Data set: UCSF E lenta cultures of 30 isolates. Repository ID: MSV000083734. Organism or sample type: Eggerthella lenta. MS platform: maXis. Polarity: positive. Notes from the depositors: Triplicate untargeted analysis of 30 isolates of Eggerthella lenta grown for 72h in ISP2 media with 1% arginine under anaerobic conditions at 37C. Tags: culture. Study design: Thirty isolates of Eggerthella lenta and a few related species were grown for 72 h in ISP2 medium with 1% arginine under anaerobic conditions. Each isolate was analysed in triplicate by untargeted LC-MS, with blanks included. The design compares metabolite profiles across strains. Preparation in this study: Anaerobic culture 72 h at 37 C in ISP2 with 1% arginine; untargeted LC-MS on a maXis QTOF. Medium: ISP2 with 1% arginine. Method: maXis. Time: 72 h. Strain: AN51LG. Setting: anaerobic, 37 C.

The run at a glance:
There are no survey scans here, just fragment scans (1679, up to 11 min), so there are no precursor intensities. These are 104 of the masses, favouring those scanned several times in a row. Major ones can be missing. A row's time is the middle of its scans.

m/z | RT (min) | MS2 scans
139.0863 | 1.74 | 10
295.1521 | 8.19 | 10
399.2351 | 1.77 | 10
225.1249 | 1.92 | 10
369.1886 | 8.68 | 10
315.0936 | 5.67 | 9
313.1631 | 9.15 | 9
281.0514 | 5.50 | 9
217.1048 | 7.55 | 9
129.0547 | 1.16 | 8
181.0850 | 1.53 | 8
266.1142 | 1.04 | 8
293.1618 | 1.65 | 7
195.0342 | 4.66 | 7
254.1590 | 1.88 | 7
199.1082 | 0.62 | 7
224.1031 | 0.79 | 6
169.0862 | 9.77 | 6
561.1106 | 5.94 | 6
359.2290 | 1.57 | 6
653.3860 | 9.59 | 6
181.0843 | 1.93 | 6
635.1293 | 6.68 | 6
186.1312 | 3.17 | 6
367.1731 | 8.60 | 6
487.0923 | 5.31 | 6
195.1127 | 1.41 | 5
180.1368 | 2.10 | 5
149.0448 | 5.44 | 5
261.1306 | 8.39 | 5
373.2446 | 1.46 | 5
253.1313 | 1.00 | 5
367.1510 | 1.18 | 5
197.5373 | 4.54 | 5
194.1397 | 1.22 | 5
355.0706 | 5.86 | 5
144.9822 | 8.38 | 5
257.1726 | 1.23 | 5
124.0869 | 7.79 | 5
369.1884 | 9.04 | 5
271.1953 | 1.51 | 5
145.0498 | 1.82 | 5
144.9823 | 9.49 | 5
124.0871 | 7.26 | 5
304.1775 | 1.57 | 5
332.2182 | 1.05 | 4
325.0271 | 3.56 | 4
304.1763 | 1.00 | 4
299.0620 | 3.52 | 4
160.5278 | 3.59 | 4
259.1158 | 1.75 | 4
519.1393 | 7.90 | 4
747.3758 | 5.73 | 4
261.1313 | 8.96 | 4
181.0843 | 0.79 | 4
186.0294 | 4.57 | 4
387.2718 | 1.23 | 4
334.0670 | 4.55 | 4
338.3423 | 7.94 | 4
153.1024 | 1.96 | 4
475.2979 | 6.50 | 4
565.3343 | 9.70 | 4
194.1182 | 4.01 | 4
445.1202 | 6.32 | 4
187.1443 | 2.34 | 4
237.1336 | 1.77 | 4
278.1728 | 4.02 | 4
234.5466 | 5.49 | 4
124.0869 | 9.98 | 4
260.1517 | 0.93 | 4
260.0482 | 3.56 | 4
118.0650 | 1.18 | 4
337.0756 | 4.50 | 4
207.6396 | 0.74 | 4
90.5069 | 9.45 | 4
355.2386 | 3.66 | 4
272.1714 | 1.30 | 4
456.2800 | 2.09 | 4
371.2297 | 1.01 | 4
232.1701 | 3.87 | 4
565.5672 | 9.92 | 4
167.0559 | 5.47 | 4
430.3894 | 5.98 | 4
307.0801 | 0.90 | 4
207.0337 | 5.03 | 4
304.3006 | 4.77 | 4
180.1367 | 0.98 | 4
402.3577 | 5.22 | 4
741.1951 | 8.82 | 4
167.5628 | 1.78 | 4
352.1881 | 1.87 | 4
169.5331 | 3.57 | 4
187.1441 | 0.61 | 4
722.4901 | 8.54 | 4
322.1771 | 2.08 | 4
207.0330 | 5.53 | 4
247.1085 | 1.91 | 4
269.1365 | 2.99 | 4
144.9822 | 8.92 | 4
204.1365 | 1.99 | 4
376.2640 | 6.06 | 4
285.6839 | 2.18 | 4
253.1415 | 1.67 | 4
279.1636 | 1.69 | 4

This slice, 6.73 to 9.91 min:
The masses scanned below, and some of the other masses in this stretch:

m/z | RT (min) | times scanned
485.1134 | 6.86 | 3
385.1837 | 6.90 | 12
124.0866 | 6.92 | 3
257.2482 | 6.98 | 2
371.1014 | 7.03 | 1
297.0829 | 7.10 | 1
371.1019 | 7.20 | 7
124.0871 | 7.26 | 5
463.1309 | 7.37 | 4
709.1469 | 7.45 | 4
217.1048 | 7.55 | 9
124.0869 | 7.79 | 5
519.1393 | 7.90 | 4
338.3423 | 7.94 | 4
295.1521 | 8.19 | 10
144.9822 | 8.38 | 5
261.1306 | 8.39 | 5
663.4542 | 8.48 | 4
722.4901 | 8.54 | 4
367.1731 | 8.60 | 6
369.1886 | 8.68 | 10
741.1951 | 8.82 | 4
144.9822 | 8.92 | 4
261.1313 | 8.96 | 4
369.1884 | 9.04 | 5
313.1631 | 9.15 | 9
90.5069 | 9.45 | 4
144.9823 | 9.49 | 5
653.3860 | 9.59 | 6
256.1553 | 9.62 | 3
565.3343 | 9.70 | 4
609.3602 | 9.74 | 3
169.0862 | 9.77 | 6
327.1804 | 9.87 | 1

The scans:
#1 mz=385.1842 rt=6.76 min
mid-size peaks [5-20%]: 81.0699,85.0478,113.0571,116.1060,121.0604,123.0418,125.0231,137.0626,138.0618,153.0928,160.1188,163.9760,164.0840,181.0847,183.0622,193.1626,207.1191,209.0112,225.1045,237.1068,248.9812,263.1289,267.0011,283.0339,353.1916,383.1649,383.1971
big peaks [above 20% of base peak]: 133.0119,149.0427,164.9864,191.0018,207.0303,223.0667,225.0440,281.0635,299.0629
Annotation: Likely siloxane background ion. A better scan would help confirm this. Confidence 0.93.

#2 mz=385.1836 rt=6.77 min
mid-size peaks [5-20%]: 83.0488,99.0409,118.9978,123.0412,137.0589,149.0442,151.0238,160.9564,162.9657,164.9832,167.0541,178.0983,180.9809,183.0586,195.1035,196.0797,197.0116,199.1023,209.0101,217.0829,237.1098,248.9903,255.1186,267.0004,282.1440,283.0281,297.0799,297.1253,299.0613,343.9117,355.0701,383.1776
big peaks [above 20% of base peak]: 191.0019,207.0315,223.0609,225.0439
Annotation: Likely siloxane background ion. Confidence 0.95.

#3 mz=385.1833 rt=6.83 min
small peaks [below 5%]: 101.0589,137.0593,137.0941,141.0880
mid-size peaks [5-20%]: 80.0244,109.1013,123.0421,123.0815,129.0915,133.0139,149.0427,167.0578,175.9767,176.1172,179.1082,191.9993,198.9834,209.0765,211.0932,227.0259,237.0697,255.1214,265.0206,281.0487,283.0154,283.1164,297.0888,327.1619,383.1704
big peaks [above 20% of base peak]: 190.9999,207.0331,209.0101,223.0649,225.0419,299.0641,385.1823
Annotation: By mass alone: 129.0915 C7H13O2+, 123.0815 C8H11O+, 109.1013 C8H13+.

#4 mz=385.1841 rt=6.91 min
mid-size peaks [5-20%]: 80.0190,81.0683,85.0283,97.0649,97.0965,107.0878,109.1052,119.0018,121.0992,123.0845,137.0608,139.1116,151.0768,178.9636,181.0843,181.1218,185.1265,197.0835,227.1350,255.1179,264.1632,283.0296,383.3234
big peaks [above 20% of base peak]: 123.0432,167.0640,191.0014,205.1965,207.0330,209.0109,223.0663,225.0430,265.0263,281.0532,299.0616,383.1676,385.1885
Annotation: By mass alone: 137.0608 C8H9O2+, 85.0283 C4H5O2+.

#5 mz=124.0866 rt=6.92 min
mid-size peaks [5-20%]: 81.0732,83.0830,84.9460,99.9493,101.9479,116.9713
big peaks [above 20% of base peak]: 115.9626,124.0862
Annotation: Ion formula probably C6H10N3+. A better scan would help confirm this.

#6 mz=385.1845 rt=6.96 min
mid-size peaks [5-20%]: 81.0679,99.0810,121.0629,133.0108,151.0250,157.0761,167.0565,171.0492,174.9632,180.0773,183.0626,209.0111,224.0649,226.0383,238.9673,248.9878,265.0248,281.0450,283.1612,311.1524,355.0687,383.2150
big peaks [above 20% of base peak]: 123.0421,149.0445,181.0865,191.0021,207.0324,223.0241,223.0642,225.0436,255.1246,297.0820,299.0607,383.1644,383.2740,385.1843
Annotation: Ion formula probably C19H29O8+. A better scan would help confirm this. Much of the strong signal is not assigned to this ion.

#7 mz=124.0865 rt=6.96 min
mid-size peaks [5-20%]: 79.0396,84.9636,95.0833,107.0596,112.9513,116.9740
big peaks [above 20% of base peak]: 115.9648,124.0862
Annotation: Ion formula probably C6H10N3+. A better scan would help confirm this.

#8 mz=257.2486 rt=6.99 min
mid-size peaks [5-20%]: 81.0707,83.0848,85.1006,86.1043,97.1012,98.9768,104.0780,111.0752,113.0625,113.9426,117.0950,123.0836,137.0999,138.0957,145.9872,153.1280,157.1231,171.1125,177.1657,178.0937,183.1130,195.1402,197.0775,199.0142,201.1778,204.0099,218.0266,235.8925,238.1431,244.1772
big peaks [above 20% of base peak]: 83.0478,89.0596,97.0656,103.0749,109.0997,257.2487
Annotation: Composition C16H33O2+; not identified further.

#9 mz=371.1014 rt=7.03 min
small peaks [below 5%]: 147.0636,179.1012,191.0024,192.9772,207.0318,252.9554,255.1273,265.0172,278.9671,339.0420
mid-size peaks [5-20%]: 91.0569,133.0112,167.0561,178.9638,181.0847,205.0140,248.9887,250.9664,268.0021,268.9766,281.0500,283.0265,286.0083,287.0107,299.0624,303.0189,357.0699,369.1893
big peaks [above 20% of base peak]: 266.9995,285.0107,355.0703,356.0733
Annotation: Likely siloxane background ion. Confidence 0.95.

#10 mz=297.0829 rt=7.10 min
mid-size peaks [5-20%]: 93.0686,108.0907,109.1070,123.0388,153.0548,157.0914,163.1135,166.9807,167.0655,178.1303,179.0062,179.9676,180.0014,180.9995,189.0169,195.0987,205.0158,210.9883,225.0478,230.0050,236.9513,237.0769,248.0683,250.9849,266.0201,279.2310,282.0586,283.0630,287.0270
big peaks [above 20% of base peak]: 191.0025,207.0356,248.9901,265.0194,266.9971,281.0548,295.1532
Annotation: Ion formula probably C12H13F3N2NaO2+. A better scan would help confirm this. Much of the strong signal is not assigned to this ion.

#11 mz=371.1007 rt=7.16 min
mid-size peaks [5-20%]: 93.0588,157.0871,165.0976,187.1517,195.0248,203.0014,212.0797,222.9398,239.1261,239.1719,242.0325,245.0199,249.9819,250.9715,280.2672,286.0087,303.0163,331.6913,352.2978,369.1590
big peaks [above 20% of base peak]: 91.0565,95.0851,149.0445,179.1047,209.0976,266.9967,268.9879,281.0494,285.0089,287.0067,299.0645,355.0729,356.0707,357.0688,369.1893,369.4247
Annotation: By mass alone: 157.0871 C8H13O3+, 95.0851 C7H11+.

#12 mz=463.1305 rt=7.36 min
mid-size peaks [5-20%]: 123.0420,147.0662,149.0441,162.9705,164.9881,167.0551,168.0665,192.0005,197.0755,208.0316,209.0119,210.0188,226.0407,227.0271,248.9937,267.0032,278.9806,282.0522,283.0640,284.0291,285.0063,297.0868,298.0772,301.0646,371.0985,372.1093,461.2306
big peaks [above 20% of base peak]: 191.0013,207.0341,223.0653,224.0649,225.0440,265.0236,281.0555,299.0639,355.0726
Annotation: Likely siloxane background ion. Confidence 0.92.

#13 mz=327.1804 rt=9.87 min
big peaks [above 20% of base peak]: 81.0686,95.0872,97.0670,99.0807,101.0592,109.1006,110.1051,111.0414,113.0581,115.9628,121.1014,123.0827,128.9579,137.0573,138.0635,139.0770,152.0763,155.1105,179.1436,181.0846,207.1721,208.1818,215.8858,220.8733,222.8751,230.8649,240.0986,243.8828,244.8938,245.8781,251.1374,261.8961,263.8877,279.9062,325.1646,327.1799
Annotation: Ion formula probably C16H24N4NaO2+.

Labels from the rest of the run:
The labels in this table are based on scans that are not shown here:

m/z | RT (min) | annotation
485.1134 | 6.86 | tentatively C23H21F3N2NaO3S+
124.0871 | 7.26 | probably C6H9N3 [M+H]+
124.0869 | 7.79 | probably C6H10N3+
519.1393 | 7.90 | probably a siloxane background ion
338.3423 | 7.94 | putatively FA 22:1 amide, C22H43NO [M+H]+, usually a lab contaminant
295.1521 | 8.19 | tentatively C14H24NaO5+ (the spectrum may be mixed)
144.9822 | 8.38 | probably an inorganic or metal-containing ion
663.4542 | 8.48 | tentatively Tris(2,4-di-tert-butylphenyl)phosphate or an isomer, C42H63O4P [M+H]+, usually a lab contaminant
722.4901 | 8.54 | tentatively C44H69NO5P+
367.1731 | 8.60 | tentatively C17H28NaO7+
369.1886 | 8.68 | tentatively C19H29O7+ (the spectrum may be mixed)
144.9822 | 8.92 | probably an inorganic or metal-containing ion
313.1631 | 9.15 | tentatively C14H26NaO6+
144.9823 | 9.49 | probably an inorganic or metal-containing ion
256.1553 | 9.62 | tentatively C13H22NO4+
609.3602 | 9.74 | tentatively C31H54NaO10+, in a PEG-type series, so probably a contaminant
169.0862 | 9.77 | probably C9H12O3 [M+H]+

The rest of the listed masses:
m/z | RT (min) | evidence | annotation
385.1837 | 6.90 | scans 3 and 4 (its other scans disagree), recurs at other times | unknown (perhaps background, or a peak's tail)
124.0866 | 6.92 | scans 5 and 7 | tentatively C6H10N3+
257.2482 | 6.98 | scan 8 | probably C16H33O2+
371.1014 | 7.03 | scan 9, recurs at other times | probably a siloxane background ion (perhaps background, or a peak's tail)
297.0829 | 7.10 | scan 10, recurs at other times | tentatively C12H13F3N2NaO2+ (the spectrum may be mixed) (perhaps background, or a peak's tail)
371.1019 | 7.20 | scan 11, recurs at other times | unknown (perhaps background, or a peak's tail)
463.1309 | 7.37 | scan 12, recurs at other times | probably a siloxane background ion (perhaps background, or a peak's tail)
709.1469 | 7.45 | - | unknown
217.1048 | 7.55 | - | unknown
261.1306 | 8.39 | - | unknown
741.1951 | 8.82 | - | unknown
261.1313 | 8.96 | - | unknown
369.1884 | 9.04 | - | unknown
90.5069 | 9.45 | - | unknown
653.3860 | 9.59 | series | likely an ethoxylated polymer, in a series 44.026 Da apart in neutral mass
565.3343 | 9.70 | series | likely an ethoxylated polymer, in a series 44.026 Da apart in neutral mass
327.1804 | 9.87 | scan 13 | tentatively C16H24N4NaO2+